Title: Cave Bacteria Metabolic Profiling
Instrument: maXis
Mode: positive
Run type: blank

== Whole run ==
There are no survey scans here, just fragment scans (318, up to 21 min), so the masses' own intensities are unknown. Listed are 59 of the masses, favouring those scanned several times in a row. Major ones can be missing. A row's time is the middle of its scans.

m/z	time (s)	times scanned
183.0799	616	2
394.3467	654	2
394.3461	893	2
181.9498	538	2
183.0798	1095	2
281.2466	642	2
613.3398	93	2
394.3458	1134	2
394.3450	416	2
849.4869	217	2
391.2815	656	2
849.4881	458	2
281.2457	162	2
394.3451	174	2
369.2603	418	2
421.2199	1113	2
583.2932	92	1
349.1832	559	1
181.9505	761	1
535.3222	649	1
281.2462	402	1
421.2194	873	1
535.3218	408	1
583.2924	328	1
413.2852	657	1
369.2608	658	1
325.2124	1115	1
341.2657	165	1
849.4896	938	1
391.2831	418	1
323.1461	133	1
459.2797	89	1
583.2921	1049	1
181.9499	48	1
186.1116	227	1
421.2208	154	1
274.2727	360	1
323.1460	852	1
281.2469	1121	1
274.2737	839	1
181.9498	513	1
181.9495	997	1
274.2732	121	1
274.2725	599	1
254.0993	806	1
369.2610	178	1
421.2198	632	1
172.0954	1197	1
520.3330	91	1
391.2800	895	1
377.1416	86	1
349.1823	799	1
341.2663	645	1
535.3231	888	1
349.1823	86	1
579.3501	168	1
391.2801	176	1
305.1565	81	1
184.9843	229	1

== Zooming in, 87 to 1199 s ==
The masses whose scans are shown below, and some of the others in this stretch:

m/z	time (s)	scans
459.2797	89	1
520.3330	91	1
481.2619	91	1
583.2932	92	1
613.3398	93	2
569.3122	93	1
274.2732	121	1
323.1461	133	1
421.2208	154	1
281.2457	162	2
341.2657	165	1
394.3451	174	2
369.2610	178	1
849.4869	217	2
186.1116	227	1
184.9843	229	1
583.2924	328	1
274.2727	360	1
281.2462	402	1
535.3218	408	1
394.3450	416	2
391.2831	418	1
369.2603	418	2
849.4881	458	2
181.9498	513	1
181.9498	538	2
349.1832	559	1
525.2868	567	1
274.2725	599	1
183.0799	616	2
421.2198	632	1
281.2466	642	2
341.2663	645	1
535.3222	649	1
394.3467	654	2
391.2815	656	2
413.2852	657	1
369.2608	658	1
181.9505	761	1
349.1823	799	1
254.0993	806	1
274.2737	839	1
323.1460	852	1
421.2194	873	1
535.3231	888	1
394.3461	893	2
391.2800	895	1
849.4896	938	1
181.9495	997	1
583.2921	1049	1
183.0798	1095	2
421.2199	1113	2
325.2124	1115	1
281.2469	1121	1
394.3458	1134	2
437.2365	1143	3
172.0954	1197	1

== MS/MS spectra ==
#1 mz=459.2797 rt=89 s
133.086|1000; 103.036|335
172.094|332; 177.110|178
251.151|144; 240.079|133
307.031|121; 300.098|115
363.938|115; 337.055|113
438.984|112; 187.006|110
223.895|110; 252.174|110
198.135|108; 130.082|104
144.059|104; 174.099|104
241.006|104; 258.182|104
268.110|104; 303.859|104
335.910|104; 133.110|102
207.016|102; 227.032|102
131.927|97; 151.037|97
Tentative composition C20H43O11+. This scan alone may not settle the call. Much of the strong signal is not assigned to this ion.

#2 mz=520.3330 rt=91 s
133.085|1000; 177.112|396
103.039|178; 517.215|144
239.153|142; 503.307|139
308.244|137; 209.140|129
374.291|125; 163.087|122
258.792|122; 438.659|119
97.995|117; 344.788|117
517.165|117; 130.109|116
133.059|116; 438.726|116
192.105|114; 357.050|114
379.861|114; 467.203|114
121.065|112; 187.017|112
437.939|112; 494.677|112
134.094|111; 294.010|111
[M+NH4]+ of C22H46O12, probably undecaethylene glycol, OCCOCCOCCOCCOCCOCCOCCOCCOCCOCCOCCO.

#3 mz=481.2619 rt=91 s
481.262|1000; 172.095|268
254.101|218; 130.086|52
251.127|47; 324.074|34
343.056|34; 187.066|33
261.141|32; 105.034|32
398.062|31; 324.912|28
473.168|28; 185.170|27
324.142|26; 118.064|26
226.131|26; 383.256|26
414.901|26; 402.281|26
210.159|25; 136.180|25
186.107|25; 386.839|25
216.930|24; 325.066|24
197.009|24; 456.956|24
Tentative composition C20H42NaO11+. Another ion of the same compound would help confirm this.

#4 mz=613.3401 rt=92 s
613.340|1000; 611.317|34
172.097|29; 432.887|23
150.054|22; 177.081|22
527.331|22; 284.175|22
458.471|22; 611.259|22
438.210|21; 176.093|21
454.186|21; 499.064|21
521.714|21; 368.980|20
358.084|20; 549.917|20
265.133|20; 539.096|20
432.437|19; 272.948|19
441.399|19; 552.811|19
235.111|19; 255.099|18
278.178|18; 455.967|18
Tentative composition C26H54NaO14+. Another ion of the same compound would help confirm this.

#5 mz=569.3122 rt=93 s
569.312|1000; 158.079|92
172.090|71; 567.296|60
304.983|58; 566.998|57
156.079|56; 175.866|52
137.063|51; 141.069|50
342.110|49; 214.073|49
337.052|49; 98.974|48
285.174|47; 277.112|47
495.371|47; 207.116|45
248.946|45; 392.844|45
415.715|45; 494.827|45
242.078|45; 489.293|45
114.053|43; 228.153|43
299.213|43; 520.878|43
Tentative composition C24H50NaO13+. Another ion of the same compound would help confirm this.

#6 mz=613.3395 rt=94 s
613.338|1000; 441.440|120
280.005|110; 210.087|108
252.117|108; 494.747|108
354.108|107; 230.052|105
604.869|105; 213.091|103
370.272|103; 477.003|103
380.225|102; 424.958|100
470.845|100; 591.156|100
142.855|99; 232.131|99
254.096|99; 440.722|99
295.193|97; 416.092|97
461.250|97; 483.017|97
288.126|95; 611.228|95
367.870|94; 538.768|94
Tentative composition C26H54NaO14+. Another ion of the same compound would help confirm this.

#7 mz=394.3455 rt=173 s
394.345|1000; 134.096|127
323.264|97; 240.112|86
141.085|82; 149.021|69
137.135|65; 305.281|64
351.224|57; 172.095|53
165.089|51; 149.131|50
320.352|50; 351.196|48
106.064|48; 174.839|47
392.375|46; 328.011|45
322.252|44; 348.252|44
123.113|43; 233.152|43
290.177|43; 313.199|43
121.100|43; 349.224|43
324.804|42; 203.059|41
Tentative composition C28H44N+. This scan alone may not settle the call.

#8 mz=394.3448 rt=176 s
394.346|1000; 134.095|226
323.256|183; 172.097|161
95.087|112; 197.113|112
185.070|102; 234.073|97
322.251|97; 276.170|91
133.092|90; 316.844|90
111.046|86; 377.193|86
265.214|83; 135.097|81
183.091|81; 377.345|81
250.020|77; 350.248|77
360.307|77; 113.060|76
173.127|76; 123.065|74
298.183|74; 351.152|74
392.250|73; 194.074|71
Tentative composition C28H44N+. This scan alone may not settle the call.

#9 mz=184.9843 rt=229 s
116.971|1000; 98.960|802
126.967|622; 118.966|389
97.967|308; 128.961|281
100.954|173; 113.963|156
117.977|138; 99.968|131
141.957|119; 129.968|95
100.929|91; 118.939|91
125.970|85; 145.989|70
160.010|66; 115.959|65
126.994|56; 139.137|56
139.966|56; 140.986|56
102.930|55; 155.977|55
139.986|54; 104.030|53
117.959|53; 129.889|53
Reads as inorganic or metal-containing ion. Estimated probability 0.80.

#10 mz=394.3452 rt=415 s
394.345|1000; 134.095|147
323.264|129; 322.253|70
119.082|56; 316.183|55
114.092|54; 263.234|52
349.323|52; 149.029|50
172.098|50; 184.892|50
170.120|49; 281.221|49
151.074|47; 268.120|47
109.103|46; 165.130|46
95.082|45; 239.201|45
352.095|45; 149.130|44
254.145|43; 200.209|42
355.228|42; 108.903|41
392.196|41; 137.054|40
Tentative composition C28H44N+. This scan alone may not settle the call.

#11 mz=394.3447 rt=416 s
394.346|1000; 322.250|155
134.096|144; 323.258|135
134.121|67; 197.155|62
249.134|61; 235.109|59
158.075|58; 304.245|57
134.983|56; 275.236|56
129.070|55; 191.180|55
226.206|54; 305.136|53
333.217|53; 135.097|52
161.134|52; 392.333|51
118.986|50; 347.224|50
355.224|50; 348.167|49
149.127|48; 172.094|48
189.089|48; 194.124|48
[M+H]+ of C28H43N, probably DODPA, CC(C)(C)CC(C)(C)c1ccc(Nc2ccc(C(C)(C)CC(C)(C)C)cc2)cc1.

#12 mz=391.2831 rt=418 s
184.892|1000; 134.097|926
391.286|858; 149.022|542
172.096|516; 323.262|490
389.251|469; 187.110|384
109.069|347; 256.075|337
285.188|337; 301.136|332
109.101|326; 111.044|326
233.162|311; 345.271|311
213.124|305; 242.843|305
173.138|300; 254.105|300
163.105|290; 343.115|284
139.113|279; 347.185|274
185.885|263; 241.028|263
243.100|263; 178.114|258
The ion is C24H39O4+. This scan alone may not settle the call. Much of the strong signal is not assigned to this ion.

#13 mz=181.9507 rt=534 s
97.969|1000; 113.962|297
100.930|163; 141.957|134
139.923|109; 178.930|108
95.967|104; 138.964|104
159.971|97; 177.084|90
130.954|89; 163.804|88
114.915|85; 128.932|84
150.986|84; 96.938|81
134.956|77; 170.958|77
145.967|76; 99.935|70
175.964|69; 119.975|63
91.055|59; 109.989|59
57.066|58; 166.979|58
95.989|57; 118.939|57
Reads as inorganic or metal-containing ion. This scan alone may not settle the call. Estimated probability 0.78.

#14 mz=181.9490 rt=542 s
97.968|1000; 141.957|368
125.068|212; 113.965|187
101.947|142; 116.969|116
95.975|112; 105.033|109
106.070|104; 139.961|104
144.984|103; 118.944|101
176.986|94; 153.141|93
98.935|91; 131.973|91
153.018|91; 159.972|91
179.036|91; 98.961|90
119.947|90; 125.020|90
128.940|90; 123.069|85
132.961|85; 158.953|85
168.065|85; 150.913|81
Reads as inorganic or metal-containing ion. This scan alone may not settle the call. Estimated probability 0.76.

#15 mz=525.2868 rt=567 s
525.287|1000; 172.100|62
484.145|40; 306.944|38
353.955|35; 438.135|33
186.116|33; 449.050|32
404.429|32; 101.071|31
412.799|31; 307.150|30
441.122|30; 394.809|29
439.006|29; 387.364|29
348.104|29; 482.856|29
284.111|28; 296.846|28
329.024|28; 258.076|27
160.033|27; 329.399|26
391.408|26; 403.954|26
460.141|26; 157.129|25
Tentative composition C22H46NaO12+. Another ion of the same compound would help confirm this.

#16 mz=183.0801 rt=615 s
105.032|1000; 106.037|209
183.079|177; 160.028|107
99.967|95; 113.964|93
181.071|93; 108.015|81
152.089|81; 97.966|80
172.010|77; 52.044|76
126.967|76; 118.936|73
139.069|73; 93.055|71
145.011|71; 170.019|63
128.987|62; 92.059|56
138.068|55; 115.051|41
Tentatively Benzophenone, O=C(c1ccccc1)c1ccccc1 (C13H10O, [M+H]+). Estimated probability 0.70. Class: Benzene and substituted derivatives. This scan alone may not settle the call.
Peak formulas, by exact mass: 105.032 C7H5O+ (C6H6 lost); 183.079 precursor
Structure candidates for C13H10O [M+H]+, most likely first: Benzophenone, O=C(c1ccccc1)c1ccccc1, p=0.70; 1-phenylhepta-3,5-diyn-1-one, CC#CC#CCC(=O)c1ccccc1, p=0.06; 2-cyclopenta-2,4-dien-1-ylidene-1-phenylethanone, O=C(C=C1C=CC=C1)c1ccccc1, p=0.04; C=C1C=CC=C1C(=O)c1ccccc1 (in silico), p=0.03; not listed, p=0.17

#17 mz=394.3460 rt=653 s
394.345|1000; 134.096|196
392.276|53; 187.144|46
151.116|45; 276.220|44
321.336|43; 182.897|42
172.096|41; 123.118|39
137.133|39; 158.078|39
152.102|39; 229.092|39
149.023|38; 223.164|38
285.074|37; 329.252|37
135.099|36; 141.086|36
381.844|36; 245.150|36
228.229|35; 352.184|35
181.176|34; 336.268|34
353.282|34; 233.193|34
Tentative composition C28H44N+. This scan alone may not settle the call.

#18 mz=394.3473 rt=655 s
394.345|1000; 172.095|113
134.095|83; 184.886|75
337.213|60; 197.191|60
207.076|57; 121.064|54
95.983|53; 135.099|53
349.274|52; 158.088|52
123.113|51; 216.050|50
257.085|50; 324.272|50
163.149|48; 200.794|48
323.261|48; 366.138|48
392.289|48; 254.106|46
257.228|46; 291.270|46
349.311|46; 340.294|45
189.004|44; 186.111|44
Tentative composition C28H44N+. This scan alone may not settle the call.

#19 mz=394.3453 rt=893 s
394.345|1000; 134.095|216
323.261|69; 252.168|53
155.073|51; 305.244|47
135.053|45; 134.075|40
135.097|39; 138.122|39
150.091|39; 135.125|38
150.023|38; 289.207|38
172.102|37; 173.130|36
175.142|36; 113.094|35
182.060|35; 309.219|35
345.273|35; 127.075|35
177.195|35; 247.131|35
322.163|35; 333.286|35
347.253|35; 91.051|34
Tentative composition C28H44N+. This scan alone may not settle the call.

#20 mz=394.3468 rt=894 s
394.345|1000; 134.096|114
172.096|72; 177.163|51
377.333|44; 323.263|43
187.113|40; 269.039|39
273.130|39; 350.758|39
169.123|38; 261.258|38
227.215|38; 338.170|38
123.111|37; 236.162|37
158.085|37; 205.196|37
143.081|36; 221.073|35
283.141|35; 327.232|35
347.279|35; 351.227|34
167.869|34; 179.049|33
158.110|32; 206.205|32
Tentative composition C28H44N+. This scan alone may not settle the call.

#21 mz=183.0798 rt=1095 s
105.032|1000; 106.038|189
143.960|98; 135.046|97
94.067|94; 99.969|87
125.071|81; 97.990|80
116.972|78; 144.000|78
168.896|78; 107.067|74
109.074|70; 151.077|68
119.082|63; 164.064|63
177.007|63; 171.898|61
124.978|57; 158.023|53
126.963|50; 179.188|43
Tentatively Benzophenone, O=C(c1ccccc1)c1ccccc1 (C13H10O, [M+H]+). Estimated probability 0.70. Class: Benzene and substituted derivatives. This scan alone may not settle the call.
Peak formulas, by exact mass: 105.032 C7H5O+ (C6H6 lost)
Structure candidates for C13H10O [M+H]+, most likely first: Benzophenone, O=C(c1ccccc1)c1ccccc1, p=0.70; 1-phenylhepta-3,5-diyn-1-one, CC#CC#CCC(=O)c1ccccc1, p=0.06; 2-cyclopenta-2,4-dien-1-ylidene-1-phenylethanone, O=C(C=C1C=CC=C1)c1ccccc1, p=0.04; C=C1C=CC=C1C(=O)c1ccccc1 (in silico), p=0.03; not listed, p=0.17

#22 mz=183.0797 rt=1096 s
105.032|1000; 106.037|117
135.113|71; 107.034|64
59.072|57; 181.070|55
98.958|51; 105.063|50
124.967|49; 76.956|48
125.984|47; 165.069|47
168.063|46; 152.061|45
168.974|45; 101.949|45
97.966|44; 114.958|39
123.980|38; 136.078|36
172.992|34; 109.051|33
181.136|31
C13H11O+; most likely C13H10O as [M+H]+. No structure assigned. This scan alone may not settle the call. Estimated probability 0.77.
Peak formulas, by exact mass: 105.032 C7H5O+ (C6H6 lost); 165.069 C13H9+ (H2O lost)
Structure candidates for C13H10O [M+H]+, most likely first: Benzophenone, O=C(c1ccccc1)c1ccccc1, p=0.36; Atractylodin, CC=CC#CC#CC=Cc1ccco1, p=0.04; 2-cyclopenta-2,4-dien-1-ylidene-1-phenylethanone, O=C(C=C1C=CC=C1)c1ccccc1, p=0.04; not listed, p=0.56

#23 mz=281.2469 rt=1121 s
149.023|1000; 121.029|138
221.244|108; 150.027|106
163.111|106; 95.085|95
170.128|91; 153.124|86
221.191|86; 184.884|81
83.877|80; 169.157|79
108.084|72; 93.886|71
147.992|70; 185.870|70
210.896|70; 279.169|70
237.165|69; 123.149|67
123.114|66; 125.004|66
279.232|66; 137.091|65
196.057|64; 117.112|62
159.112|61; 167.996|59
Not annotated.

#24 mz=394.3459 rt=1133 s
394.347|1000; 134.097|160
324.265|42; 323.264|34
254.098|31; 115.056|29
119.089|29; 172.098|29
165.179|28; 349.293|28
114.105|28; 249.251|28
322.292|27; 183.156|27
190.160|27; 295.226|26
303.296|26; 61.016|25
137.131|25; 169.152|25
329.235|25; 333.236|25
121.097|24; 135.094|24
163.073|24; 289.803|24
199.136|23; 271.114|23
[M+H]+ of C28H43N, probably DODPA, CC(C)(C)CC(C)(C)c1ccc(Nc2ccc(C(C)(C)CC(C)(C)C)cc2)cc1.

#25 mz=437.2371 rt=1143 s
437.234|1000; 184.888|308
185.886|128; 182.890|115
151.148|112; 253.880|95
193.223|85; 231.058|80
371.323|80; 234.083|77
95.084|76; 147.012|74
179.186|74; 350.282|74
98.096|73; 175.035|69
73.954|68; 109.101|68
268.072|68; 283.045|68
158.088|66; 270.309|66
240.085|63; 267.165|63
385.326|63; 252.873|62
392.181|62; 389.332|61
Losses from the precursor: C2H7N to 392.181. Fragments with one fitting formula: 98.096 C6H12N+.

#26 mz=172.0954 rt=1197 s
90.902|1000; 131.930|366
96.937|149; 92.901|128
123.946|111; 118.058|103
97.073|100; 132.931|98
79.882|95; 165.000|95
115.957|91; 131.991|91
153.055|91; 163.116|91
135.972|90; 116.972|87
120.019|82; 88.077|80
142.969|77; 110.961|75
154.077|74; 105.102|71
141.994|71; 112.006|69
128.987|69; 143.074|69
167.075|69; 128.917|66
Fragments with one fitting formula: 88.077 C4H10NO+.

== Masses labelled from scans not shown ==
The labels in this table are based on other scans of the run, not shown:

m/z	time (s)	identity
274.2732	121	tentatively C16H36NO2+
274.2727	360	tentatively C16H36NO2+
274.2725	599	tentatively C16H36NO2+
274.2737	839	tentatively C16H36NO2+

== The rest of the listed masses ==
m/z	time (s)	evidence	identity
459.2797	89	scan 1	tentatively C20H43O11+ (the spectrum may be mixed)
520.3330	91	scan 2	likely undecaethylene glycol, C22H46O12 [M+NH4]+, usually a lab contaminant
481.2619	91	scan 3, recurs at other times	tentatively C20H42NaO11+ (perhaps background, or a peak's tail)
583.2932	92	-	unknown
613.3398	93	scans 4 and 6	tentatively C26H54NaO14+
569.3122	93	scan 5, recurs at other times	tentatively C24H50NaO13+ (perhaps background, or a peak's tail)
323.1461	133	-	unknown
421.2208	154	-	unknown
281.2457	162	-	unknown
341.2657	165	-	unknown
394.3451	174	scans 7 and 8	tentatively C28H44N+
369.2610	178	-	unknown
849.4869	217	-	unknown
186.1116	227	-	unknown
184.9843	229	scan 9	probably an inorganic or metal-containing ion
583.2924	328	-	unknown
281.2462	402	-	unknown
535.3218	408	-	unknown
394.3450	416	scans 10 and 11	likely DODPA, C28H43N [M+H]+, usually a lab contaminant
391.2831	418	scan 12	probably C24H39O4+ (the spectrum may be mixed)
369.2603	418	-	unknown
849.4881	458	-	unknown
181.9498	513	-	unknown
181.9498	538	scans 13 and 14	probably an inorganic or metal-containing ion
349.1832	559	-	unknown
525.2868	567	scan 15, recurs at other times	tentatively C22H46NaO12+ (perhaps background, or a peak's tail)
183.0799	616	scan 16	tentatively Benzophenone, C13H10O [M+H]+, usually a lab contaminant
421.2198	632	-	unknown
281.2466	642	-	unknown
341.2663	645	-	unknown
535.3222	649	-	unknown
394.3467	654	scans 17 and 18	tentatively C28H44N+
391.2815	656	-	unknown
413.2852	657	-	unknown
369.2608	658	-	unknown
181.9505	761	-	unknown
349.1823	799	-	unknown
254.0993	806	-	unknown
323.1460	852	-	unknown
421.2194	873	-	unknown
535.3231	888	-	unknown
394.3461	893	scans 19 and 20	tentatively C28H44N+
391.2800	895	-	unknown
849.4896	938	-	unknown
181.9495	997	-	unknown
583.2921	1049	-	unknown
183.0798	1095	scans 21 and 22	tentatively Benzophenone, C13H10O [M+H]+, usually a lab contaminant
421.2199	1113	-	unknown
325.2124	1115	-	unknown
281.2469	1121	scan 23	unknown
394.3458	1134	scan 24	likely DODPA, C28H43N [M+H]+, usually a lab contaminant
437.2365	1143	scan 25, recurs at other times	unknown (perhaps background, or a peak's tail)
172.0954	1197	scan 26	unknown